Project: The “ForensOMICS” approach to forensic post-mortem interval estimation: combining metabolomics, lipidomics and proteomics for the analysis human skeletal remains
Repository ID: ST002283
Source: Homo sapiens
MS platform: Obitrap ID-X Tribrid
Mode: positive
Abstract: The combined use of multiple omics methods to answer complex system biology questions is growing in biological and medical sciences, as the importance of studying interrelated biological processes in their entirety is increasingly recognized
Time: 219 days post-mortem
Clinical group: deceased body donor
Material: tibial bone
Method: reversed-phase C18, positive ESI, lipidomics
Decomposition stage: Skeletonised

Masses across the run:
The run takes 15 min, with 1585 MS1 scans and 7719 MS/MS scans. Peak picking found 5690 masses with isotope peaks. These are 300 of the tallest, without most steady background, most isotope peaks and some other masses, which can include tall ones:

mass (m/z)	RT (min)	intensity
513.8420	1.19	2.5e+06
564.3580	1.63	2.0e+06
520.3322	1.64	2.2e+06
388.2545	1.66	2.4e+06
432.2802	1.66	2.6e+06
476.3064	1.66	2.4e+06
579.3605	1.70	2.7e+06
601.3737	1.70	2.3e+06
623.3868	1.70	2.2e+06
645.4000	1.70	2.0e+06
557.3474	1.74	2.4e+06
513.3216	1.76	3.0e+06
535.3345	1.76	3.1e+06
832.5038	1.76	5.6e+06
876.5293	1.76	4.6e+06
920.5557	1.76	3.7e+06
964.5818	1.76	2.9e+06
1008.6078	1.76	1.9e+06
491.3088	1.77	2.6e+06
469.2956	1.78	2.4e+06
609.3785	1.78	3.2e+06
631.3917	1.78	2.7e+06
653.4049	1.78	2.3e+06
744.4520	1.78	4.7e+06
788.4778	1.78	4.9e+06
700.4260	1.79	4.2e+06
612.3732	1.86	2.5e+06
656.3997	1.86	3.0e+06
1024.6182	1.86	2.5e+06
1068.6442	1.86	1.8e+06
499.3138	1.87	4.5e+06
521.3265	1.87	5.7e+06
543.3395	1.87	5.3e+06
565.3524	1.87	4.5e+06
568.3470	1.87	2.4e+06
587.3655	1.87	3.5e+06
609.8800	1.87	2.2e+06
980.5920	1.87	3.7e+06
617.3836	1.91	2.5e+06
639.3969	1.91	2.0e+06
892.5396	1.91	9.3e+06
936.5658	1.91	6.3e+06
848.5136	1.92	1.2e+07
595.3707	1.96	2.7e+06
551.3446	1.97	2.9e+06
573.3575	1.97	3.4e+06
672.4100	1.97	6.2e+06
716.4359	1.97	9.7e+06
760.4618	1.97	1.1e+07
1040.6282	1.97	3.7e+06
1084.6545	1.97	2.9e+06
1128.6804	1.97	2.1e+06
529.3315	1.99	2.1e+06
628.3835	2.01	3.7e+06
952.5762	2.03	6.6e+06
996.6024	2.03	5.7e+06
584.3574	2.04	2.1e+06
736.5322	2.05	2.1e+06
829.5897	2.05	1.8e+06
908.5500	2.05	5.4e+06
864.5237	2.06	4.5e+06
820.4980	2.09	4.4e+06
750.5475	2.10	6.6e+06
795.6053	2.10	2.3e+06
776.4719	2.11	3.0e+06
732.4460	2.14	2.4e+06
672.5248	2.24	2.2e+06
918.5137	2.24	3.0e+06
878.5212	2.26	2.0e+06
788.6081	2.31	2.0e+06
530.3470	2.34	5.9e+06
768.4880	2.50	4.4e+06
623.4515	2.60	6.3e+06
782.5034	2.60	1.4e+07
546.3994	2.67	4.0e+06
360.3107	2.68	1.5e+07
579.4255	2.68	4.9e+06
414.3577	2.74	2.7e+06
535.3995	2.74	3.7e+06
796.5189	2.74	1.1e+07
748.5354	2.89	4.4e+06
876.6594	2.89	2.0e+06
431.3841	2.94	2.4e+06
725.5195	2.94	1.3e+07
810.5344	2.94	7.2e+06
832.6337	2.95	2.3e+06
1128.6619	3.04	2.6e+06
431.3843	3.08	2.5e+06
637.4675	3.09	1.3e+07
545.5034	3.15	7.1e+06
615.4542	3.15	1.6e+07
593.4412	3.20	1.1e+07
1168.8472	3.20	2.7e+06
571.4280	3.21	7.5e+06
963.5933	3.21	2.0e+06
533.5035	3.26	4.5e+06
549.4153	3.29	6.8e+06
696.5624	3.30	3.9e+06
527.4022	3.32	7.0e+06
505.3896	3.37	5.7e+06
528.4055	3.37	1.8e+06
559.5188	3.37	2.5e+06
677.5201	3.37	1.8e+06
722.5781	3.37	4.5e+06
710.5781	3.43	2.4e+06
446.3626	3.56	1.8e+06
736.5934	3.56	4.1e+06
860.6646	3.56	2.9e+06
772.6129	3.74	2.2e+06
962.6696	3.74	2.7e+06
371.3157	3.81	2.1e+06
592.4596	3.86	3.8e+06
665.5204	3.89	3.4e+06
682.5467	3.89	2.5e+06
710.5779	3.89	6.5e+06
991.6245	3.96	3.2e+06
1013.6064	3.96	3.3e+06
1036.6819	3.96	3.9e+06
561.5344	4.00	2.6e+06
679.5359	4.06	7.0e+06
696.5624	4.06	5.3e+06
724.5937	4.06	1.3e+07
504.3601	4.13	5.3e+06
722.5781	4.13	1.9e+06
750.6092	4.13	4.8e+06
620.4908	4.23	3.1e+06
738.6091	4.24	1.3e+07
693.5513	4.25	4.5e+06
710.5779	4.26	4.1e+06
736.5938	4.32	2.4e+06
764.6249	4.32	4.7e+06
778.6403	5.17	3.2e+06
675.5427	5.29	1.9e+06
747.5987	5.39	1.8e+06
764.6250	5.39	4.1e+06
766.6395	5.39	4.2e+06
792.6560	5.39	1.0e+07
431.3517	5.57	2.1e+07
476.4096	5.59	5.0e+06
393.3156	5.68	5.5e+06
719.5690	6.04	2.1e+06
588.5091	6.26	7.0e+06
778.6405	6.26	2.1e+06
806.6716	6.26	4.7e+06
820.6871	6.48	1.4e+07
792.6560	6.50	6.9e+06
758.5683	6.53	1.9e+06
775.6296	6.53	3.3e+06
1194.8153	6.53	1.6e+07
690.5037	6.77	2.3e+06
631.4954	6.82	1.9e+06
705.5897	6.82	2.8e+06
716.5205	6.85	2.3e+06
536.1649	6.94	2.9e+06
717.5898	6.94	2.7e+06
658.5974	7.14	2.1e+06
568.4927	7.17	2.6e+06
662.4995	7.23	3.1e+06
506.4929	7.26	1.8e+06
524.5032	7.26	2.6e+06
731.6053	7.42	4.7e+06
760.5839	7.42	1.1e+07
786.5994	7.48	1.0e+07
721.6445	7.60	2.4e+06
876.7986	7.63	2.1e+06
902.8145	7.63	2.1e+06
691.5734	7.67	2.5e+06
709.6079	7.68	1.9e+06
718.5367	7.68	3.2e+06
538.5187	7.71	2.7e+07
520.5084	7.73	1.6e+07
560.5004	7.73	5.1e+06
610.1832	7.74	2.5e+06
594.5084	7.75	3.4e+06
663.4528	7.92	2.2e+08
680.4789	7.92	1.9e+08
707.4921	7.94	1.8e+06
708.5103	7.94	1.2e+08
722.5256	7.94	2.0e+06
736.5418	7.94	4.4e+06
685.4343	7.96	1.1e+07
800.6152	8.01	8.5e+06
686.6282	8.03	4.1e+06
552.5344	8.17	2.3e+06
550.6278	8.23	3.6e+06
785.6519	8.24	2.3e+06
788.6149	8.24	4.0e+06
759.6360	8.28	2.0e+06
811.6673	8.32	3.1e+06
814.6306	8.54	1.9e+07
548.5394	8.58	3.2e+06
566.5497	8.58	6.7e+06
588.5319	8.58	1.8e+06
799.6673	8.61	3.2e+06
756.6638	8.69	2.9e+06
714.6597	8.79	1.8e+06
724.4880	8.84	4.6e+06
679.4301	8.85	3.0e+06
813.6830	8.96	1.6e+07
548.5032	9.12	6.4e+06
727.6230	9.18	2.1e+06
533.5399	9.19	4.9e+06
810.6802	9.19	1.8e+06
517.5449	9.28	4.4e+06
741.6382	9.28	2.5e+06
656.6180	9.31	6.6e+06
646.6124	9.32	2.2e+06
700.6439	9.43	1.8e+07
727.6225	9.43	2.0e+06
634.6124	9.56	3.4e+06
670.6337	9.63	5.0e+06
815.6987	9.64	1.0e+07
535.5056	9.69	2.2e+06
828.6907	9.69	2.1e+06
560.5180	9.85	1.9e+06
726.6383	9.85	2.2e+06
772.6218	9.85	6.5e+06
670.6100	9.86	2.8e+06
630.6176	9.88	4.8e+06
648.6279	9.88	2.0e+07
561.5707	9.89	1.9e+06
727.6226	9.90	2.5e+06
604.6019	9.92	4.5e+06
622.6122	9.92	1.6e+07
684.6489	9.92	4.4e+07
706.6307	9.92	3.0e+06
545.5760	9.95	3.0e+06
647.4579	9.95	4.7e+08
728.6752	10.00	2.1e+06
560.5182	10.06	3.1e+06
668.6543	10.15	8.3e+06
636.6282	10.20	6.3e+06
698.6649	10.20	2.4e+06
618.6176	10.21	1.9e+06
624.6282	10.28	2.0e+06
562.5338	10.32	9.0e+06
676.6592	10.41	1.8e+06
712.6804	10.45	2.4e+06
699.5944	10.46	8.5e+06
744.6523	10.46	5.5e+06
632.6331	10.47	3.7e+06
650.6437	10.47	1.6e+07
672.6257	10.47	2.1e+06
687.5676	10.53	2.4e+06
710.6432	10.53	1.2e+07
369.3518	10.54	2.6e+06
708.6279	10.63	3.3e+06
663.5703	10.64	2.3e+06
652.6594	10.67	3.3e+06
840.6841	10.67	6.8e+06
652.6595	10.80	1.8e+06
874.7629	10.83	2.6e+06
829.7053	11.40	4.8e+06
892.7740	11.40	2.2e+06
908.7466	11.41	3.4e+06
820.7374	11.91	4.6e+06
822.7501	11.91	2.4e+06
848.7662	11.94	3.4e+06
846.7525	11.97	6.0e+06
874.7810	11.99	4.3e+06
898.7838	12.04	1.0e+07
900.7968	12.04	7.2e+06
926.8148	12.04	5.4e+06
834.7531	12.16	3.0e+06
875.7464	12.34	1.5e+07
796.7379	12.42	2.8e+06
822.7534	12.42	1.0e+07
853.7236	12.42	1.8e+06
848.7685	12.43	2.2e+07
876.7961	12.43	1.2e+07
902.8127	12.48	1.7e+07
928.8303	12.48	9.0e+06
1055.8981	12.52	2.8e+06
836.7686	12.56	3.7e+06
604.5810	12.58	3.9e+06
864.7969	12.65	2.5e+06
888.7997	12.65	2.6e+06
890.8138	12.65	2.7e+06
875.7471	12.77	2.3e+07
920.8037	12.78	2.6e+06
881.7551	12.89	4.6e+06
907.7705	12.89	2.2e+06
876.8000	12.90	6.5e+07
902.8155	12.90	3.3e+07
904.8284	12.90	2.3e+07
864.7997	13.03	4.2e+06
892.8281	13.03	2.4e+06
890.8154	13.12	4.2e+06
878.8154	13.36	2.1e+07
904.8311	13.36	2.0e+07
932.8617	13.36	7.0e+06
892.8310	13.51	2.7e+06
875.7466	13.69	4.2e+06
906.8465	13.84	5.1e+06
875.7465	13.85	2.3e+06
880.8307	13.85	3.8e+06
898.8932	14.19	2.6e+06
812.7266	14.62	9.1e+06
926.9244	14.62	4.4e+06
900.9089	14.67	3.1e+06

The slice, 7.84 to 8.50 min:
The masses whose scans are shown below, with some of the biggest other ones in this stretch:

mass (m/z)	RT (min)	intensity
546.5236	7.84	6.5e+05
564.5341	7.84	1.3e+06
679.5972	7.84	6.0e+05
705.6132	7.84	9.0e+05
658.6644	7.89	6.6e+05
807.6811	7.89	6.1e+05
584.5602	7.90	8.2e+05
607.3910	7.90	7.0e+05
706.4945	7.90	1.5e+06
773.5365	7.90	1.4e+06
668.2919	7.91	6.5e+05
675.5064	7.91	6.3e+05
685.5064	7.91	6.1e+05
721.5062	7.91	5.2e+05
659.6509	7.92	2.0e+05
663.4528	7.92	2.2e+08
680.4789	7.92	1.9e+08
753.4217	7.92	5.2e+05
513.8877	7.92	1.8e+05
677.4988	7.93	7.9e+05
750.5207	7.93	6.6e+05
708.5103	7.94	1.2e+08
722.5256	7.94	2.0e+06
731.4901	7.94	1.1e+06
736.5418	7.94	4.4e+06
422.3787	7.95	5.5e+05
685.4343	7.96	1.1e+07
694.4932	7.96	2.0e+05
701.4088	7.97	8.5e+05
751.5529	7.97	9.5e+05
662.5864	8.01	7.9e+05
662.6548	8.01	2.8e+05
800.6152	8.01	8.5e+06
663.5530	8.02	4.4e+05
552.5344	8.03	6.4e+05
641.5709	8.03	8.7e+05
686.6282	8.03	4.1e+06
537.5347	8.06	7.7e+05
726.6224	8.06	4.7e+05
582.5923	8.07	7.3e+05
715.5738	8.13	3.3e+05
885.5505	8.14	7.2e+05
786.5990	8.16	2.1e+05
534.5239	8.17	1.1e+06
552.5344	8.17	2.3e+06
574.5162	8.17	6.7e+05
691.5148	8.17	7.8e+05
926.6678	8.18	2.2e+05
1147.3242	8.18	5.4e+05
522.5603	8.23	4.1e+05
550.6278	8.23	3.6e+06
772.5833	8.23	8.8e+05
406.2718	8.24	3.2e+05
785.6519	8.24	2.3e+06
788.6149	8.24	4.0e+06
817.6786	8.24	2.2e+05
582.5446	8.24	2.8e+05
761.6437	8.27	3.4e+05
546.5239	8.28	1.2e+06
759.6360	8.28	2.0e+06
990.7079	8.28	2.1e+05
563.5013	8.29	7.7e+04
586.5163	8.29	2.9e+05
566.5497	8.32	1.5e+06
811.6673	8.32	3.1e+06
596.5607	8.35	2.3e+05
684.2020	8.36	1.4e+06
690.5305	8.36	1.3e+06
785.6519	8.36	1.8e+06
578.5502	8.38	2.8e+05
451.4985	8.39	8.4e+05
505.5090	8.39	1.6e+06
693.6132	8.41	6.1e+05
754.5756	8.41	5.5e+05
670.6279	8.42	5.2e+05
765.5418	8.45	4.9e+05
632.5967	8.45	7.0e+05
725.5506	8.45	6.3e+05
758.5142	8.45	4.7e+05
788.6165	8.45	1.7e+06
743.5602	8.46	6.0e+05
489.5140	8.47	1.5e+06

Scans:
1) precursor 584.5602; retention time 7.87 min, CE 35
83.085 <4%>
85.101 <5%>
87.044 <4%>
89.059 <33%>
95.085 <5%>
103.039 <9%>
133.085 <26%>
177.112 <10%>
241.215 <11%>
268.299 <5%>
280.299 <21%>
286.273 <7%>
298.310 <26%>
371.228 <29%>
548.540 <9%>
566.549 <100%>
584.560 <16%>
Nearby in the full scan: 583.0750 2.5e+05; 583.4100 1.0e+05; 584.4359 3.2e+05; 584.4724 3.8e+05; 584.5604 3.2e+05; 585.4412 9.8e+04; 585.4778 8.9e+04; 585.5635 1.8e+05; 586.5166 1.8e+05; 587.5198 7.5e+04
Likely formula C36H73NO4 ([M+H]+, ion C36H74NO4+). Class: Sphingolipids.
Fragment ions:
584.560: C36H74NO4+ (precursor)
566.549: C36H72NO3+ (H2O lost)
548.540: C36H70NO2+ (2 H2O lost)
298.310: C19H40NO+
286.273: C17H36NO2+
280.299: C19H38N+
268.299: C18H38N+
241.215: C15H29O2+
103.039: C4H7O3+
95.085: C7H11+
87.044: C4H7O2+
85.101: C6H13+
83.085: C6H11+

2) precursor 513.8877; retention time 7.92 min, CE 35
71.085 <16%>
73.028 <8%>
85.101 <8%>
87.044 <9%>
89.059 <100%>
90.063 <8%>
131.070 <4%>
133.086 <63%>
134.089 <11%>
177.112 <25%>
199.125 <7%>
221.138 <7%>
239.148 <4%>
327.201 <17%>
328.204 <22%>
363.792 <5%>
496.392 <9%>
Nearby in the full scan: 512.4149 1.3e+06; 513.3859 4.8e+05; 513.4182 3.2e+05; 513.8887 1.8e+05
Fragments with one fitting formula: 89.059 C4H9O2+, 87.044 C4H7O2+, 85.101 C6H13+, 73.028 C3H5O2+, 71.085 C5H11+. The spectrum may be mixed.

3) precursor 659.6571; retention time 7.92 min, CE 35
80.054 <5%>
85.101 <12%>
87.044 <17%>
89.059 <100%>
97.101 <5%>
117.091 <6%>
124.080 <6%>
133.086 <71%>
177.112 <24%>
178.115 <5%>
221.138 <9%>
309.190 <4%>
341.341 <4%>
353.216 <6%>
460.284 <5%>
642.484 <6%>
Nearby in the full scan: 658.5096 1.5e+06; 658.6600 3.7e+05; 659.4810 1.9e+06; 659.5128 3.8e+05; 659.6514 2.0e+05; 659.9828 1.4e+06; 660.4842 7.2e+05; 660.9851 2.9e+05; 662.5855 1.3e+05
Fragments with one fitting formula: 117.091 C6H13O2+, 97.101 C7H13+, 89.059 C4H9O2+, 87.044 C4H7O2+, 85.101 C6H13+. The spectrum may be mixed.

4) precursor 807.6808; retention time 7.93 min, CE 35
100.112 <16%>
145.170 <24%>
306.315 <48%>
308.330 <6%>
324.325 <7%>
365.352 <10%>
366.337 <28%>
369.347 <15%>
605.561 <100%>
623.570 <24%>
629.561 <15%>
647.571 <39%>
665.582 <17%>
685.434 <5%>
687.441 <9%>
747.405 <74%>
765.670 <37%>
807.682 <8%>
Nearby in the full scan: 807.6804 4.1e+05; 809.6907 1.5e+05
Precursor loses C2H2O to 765.670. Fragments with one fitting formula: 145.170 C8H21N2+, 100.112 C6H14N+.

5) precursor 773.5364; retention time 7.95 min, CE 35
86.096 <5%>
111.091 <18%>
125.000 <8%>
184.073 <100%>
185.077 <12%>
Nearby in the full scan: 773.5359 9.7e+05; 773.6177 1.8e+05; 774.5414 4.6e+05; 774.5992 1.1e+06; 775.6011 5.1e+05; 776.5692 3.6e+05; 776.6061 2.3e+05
Fragments with one fitting formula: 111.091 C6H11N2+, 86.096 C5H12N+.

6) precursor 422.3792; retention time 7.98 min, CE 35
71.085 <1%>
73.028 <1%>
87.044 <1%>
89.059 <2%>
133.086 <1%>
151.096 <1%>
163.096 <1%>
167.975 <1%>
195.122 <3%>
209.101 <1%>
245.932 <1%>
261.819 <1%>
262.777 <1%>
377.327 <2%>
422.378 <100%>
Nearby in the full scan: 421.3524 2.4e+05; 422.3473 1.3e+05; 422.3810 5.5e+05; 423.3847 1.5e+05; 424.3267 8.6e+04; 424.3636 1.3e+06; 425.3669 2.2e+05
Fragments with one fitting formula: 151.096 C6H15O4+, 89.059 C4H9O2+, 87.044 C4H7O2+, 73.028 C3H5O2+, 71.085 C5H11+.

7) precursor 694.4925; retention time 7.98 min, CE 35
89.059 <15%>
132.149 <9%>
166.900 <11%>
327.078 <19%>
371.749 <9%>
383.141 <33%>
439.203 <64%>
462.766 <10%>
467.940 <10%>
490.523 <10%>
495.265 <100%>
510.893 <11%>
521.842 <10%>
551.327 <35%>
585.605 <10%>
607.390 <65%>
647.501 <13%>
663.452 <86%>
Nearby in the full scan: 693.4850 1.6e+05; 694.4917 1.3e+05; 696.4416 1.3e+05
Fragments with one fitting formula: 132.149 C6H18N3+, 89.059 C4H9O2+.

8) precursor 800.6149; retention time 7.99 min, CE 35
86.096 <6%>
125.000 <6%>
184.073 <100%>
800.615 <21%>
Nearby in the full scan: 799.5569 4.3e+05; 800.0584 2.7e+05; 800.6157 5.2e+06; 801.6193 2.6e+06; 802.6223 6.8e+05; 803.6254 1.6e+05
Likely formula C45H86NO8P ([M+H]+, ion C45H87NO8P+). Class: Glycerophospholipids.
Fragment ions:
800.615: C45H87NO8P+ (precursor)
184.073: C5H15NO4P+
125.000: C2H6O4P+
86.096: C5H12N+

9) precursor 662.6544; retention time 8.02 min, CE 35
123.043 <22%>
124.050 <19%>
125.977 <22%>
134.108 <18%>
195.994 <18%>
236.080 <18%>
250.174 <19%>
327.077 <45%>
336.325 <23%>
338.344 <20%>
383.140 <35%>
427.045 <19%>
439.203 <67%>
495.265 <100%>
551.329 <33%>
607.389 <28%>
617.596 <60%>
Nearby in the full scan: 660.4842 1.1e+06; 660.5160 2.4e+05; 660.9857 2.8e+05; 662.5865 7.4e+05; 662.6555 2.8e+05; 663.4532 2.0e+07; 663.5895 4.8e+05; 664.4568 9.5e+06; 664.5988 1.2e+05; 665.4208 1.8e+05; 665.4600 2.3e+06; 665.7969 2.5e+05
Precursor loses C2H7N to 617.596. Fragments with one fitting formula: 124.050 C5H6N3O+, 123.043 C7H7O2+. The spectrum may be mixed.

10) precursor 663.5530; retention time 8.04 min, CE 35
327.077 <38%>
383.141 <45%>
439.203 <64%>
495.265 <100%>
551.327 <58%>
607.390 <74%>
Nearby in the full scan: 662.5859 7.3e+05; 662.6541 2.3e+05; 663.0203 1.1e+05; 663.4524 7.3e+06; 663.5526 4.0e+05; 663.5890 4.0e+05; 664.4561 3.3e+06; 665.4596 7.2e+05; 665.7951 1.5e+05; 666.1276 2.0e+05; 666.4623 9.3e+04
Best ion formula, uncertain: C39H76NaO6+. This ion alone may not settle the call. Some main peaks are unassigned, so the spectrum may be mixed. The spectrum may be mixed.

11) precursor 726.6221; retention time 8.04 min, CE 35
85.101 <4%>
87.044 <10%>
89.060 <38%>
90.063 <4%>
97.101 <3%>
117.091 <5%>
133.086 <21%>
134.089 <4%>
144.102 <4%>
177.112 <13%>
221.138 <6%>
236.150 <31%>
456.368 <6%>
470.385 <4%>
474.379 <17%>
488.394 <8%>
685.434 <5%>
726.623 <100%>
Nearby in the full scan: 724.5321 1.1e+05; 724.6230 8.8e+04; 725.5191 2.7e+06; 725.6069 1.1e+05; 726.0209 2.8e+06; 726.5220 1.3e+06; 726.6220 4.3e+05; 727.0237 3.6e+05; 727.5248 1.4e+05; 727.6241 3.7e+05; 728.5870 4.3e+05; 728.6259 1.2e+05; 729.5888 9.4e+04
Likely formula C43H83NO7 ([M+H]+, ion C43H84NO7+). Class: Glycerolipids.
Fragment ions:
726.623: C43H84NO7+ (precursor)
488.394: C27H54NO6+
456.368: C26H50NO5+
236.150: C10H22NO5+
144.102: C7H14NO2+
117.091: C6H13O2+
97.101: C7H13+
87.044: C4H7O2+
85.101: C6H13+

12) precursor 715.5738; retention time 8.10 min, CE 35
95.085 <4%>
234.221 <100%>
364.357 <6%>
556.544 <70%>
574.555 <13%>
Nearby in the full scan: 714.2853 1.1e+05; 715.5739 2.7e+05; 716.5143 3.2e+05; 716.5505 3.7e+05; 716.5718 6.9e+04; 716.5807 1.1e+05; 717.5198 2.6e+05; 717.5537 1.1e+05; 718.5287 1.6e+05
Likely the lipid PE-Cer 38:2;O2 (C40H79N2O6P, [M+H]+).
Fragment ions:
574.555: C38H72NO2+ (C2H8NO4P lost)
556.544: C38H70NO+
364.357: C24H46NO+
234.221: C16H28N+
95.085: C7H11+

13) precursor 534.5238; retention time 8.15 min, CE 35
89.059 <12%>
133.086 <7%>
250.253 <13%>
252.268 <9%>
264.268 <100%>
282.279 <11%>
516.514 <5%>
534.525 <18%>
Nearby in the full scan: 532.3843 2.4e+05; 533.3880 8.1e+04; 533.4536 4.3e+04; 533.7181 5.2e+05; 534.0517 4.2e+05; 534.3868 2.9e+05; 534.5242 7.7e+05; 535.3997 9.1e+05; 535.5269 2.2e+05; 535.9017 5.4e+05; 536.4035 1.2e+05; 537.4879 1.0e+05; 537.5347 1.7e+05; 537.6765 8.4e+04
Ion formula C35H68NO2+; adduct and structure open. Class: Sphingolipids.
Fragment ions:
534.525: C35H68NO2+ (precursor)
516.514: C35H66NO+ (H2O lost)
282.279: C18H36NO+
264.268: C18H34N+
252.268: C17H34N+
250.253: C17H32N+

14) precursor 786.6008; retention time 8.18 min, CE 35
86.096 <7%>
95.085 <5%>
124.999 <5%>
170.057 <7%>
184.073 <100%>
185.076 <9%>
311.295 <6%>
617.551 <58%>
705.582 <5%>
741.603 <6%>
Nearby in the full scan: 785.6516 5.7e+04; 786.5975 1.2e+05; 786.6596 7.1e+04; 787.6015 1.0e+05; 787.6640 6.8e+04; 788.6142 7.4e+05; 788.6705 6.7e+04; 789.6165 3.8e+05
Fragments are those of a phosphatidylcholine. Mass fits PC 36:2, C44H84NO8P, as [M+H]+. Sum composition; the individual chains are not resolved.
Fragment ions:
311.295: C20H39O2+
184.073: C5H15NO4P+
170.057: C4H13NO4P+
124.999: C2H6O4P+
95.085: C7H11+
86.096: C5H12N+

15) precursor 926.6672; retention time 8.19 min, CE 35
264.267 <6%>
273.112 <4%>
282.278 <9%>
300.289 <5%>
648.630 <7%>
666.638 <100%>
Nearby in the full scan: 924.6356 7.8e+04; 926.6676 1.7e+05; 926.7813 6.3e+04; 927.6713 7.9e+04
Likely the lipid PI-Cer 42:0;O4 (C48H96NO13P, [M+H]+).
Fragment ions:
666.638: C42H84NO4+
300.289: C18H38NO2+
282.278: C18H36NO+
273.112: C16H17O4+
264.267: C18H34N+

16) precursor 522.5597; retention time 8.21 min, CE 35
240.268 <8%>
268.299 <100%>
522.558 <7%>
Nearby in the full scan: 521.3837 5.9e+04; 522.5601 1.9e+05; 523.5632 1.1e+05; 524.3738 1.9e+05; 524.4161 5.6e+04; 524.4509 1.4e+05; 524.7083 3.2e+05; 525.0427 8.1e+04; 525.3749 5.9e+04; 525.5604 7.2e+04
Formula C35H71NO ([M+H]+), rings plus double bonds: 1. No structure assigned.
Fragment ions:
522.558: C35H72NO+ (precursor)
268.299: C18H38N+
240.268: C16H34N+

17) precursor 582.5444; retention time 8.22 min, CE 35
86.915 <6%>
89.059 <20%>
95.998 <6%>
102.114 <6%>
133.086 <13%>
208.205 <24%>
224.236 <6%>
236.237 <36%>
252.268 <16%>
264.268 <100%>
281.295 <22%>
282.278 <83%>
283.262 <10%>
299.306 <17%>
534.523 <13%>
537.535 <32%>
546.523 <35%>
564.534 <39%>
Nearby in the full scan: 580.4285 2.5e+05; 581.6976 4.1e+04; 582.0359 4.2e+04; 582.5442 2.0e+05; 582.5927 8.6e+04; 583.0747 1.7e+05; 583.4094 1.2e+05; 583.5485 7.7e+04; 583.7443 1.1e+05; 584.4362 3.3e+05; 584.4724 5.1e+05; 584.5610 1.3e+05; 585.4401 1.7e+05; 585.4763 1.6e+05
[M+H]+ of Cer 36:1;O3, C36H71NO4.
Fragment ions:
564.534: C36H70NO3+ (H2O lost)
546.523: C36H68NO2+ (2 H2O lost)
534.523: C35H68NO2+ (CH4O2 lost)
283.262: C18H35O2+
282.278: C18H36NO+
264.268: C18H34N+
252.268: C17H34N+
236.237: C16H30N+
224.236: C15H30N+
208.205: C14H26N+

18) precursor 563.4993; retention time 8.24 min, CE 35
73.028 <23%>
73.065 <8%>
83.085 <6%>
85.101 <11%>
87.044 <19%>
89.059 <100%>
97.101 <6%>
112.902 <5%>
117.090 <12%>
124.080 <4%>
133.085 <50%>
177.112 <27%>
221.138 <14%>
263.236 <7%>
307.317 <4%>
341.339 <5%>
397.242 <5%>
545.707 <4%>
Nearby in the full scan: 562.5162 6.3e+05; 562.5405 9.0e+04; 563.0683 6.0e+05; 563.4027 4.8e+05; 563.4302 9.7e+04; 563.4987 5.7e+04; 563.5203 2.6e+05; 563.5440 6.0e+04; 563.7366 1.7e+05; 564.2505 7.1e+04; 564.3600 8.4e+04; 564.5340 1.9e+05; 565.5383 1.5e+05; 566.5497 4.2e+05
Best ion formula, uncertain: C36H67O4+. The spectrum may be mixed.
Fragment ions:
263.236: C18H31O+
117.090: C6H13O2+
97.101: C7H13+
87.044: C4H7O2+
85.101: C6H13+
83.085: C6H11+
73.065: C4H9O+
73.028: C3H5O2+

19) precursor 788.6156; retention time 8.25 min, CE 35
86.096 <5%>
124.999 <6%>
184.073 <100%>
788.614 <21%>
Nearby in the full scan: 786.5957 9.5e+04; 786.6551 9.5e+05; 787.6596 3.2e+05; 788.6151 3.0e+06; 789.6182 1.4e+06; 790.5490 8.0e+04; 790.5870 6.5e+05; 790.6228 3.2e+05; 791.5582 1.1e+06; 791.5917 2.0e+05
Likely formula C44H86NO8P ([M+H]+, ion C44H87NO8P+). Class: Glycerophospholipids.
Fragment ions:
788.614: C44H87NO8P+ (precursor)
184.073: C5H15NO4P+
124.999: C2H6O4P+
86.096: C5H12N+

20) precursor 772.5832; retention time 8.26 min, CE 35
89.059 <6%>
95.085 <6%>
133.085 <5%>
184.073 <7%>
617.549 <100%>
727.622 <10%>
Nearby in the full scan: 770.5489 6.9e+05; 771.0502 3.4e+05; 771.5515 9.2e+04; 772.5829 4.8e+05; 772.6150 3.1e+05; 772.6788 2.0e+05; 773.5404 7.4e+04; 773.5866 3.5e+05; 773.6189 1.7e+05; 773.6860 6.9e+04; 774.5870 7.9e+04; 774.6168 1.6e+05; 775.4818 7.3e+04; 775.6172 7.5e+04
Ion formula C43H83NO8P+; adduct and structure open. Class: Glycerophospholipids.
Fragment ions:
617.549: C40H73O4+ (C3H10NO4P lost)
184.073: C5H15NO4P+
95.085: C7H11+

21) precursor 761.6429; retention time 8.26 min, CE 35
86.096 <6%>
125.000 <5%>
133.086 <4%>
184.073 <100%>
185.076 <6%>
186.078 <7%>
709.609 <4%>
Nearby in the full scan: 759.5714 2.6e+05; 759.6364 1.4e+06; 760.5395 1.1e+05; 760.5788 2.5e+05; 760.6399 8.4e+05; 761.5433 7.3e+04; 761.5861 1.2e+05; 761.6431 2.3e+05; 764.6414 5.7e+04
[M+H]+ of SM 38:1;O2, C43H87N2O6P. The selected precursor is its M+2 isotope peak.

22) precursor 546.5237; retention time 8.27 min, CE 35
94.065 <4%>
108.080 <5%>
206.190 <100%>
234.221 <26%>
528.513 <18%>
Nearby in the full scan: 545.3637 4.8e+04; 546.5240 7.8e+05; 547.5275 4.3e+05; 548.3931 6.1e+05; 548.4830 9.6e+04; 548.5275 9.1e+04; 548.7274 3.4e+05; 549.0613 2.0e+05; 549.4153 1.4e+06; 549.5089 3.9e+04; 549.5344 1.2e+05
Ion formula C36H68NO2+; adduct and structure open. Class: Fatty Acyls.
Fragment ions:
528.513: C36H66NO+ (H2O lost)
234.221: C16H28N+
206.190: C14H24N+
108.080: C7H10N+
94.065: C6H8N+

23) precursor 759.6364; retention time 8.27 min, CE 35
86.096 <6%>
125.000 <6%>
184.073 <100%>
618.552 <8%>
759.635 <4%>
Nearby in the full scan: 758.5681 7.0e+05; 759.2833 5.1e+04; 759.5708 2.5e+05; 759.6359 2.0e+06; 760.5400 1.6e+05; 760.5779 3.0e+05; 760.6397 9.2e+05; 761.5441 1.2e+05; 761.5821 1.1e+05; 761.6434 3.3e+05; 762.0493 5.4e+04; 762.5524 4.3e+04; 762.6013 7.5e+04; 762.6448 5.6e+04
[M+H]+ of SM 38:1;O2, C43H87N2O6P.
Fragment ions:
759.635: C43H88N2O6P+ (precursor)
184.073: C5H15NO4P+
125.000: C2H6O4P+
86.096: C5H12N+

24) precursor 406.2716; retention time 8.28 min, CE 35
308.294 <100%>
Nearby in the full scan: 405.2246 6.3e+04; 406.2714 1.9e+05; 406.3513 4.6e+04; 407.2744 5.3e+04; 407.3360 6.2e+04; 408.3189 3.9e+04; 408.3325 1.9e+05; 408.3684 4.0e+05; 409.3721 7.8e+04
A weak lead: FA 18:1 amide of ethanolamine phosphate, C20H40NO5P, [M+H]+.
Fragment ions:
308.294: C20H38NO+ (H3PO4 lost)

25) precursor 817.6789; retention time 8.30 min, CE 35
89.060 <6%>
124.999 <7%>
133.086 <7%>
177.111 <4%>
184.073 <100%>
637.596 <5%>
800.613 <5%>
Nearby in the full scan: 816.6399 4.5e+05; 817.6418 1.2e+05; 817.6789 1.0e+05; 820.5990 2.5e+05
A weak lead: PC O-38:2, C46H90NO7P, [M+NH4]+. The spectrum may be mixed.
Fragment ions:
184.073: C5H15NO4P+
124.999: C2H6O4P+

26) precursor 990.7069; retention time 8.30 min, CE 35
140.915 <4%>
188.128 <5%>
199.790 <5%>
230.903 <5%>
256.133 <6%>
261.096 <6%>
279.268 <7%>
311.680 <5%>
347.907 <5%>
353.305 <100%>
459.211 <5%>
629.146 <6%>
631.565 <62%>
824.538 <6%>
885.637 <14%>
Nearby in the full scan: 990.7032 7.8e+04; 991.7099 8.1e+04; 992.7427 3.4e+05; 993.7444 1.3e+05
DGDG 19:1_19:1, C53H96O15, [M+NH4]+; digalactosyldiacylglycerol by its class-specific fragments.
Fragment ions:
631.565: C41H75O4+
353.305: C22H41O3+
279.268: C19H35O+
261.096: C11H17O7+
256.133: C16H18NO2+
188.128: C9H18NO3+

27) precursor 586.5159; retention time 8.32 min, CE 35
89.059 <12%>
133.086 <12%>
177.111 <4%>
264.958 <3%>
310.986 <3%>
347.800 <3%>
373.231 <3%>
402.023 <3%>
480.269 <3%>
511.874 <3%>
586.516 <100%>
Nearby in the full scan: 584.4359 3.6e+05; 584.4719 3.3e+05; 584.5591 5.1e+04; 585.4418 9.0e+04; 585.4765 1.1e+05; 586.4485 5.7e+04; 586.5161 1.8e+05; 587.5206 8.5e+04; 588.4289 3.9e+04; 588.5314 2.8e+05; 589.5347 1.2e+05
[M+Na]+ of Cer 36:2;O2, C36H69NO3. This ion alone may not settle the call.

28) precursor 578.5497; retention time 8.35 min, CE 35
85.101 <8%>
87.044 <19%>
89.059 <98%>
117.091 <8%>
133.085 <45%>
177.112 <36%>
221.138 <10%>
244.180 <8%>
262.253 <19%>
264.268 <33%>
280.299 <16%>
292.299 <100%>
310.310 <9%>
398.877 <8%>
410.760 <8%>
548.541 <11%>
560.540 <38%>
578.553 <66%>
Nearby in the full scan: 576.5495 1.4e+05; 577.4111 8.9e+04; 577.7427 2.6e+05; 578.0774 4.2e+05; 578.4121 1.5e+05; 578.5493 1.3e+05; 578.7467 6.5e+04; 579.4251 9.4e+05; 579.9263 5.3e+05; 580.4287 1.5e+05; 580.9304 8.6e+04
Precursor loses H2O to 560.540. Fragments with one fitting formula: 117.091 C6H13O2+, 89.059 C4H9O2+, 87.044 C4H7O2+, 85.101 C6H13+. The spectrum may be mixed.

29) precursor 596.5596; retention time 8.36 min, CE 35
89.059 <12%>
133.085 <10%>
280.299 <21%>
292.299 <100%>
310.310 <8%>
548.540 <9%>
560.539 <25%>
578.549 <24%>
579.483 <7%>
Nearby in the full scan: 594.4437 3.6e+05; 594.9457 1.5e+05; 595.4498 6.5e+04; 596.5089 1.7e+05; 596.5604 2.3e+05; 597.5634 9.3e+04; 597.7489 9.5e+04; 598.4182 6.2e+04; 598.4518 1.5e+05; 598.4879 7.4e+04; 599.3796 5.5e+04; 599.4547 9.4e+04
Likely formula C37H73NO4 ([M+H]+, ion C37H74NO4+).
Fragment ions:
578.549: C37H72NO3+ (H2O lost)
560.539: C37H70NO2+ (2 H2O lost)
548.540: C36H70NO2+ (CH4O2 lost)
310.310: C20H40NO+
292.299: C20H38N+
280.299: C19H38N+

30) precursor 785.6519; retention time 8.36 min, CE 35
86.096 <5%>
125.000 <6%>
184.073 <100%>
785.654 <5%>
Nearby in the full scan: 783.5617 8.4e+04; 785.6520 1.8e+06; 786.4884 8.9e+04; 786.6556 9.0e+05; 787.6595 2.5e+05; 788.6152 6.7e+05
[M+H]+ of SM 40:2;O2, C45H89N2O6P.
Fragment ions:
785.654: C45H90N2O6P+ (precursor)
184.073: C5H15NO4P+
125.000: C2H6O4P+
86.096: C5H12N+

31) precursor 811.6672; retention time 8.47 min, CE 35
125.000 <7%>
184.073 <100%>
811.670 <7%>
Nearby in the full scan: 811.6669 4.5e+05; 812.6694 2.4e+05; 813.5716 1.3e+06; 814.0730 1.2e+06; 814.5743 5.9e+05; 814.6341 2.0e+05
Fragments are those of a sphingomyelin. Mass fits SM 42:3;O2, C47H91N2O6P, as [M+H]+. Sum composition; the individual chains are not resolved.
Fragment ions:
811.670: C47H92N2O6P+ (precursor)
184.073: C5H15NO4P+
125.000: C2H6O4P+

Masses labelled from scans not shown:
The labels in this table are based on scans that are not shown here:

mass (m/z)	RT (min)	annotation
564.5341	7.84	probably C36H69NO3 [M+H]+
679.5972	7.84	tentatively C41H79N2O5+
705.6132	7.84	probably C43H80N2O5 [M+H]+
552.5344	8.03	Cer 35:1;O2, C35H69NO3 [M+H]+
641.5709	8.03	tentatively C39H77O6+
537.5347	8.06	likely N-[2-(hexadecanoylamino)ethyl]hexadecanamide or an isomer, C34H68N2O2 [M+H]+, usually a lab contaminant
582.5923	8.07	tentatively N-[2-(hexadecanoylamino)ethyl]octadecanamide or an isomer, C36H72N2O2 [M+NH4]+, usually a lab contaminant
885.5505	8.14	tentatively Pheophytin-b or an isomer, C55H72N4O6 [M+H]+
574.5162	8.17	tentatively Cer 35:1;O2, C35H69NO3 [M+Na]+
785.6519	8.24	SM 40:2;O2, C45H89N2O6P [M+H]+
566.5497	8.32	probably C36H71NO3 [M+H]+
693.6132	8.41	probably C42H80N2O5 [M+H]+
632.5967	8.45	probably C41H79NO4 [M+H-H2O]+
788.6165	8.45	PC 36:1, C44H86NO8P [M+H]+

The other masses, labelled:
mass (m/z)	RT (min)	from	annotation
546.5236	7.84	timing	probably [M+H-H2O]+ of the molecule that gives 564.5341 (C36H69NO3)
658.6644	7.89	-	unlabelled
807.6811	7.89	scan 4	unlabelled
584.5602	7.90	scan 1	probably C36H73NO4 [M+H]+
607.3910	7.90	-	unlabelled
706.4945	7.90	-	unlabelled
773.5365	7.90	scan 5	unlabelled
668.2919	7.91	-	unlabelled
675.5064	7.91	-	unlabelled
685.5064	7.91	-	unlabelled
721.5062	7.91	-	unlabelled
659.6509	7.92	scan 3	unlabelled
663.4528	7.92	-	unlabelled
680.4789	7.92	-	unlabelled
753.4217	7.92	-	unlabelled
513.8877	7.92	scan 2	unlabelled
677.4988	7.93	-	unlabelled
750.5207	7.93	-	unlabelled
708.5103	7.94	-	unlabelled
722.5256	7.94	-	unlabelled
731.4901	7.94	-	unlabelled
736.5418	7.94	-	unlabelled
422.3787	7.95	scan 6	unlabelled
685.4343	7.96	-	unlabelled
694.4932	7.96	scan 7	unlabelled
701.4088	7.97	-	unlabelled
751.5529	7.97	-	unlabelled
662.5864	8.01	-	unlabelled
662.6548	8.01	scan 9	unlabelled
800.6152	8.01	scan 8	probably C45H86NO8P [M+H]+
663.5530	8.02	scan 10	tentatively C39H76NaO6+ (the spectrum may be mixed)
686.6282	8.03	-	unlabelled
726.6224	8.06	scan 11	probably C43H83NO7 [M+H]+
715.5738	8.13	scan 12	likely PE-Cer 38:2;O2, C40H79N2O6P [M+H]+
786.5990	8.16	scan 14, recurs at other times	PC 36:2, C44H84NO8P [M+H]+ (perhaps background, or a peak's tail)
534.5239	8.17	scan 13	C35H68NO2+
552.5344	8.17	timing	probably [M+H]+ of the molecule that gives 574.5162 (tentatively Cer 35:1;O2)
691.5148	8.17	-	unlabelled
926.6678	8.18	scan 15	likely PI-Cer 42:0;O4, C48H96NO13P [M+H]+
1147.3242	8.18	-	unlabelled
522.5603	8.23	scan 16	probably C35H71NO [M+H]+
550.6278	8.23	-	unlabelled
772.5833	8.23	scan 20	C43H83NO8P+
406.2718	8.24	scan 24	tentatively FA 18:1 amide of ethanolamine phosphate, C20H40NO5P [M+H]+
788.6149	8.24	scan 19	probably C44H86NO8P [M+H]+
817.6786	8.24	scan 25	tentatively PC O-38:2, C46H90NO7P [M+NH4]+ (the spectrum may be mixed)
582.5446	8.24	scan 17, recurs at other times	Cer 36:1;O3, C36H71NO4 [M+H]+ (perhaps background, or a peak's tail)
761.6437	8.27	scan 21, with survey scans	probably an isotope peak of 759.6360
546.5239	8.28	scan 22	C36H68NO2+
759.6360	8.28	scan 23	SM 38:1;O2, C43H87N2O6P [M+H]+
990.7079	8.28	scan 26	DGDG 19:1_19:1, C53H96O15 [M+NH4]+
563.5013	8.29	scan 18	tentatively C36H67O4+ (the spectrum may be mixed)
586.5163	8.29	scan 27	likely Cer 36:2;O2, C36H69NO3 [M+Na]+
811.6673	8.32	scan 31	SM 42:3;O2, C47H91N2O6P [M+H]+
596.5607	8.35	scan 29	probably C37H73NO4 [M+H]+
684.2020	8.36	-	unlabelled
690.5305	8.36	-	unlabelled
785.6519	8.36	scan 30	SM 40:2;O2, C45H89N2O6P [M+H]+
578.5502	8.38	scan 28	unlabelled
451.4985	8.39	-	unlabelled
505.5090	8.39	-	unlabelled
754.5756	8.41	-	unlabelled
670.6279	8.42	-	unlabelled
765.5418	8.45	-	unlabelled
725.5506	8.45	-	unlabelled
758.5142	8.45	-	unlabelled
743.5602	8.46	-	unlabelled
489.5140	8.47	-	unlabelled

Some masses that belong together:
- At 7.84 min, 2 masses probably come from one molecule, C36H69NO3: 564.5341 [M+H]+ and 546.5236 [M+H-H2O]+.
- At 8.17 min, 2 masses probably come from one molecule, tentatively Cer 35:1;O2 (C35H69NO3): 574.5162 [M+Na]+ and 552.5344 [M+H]+.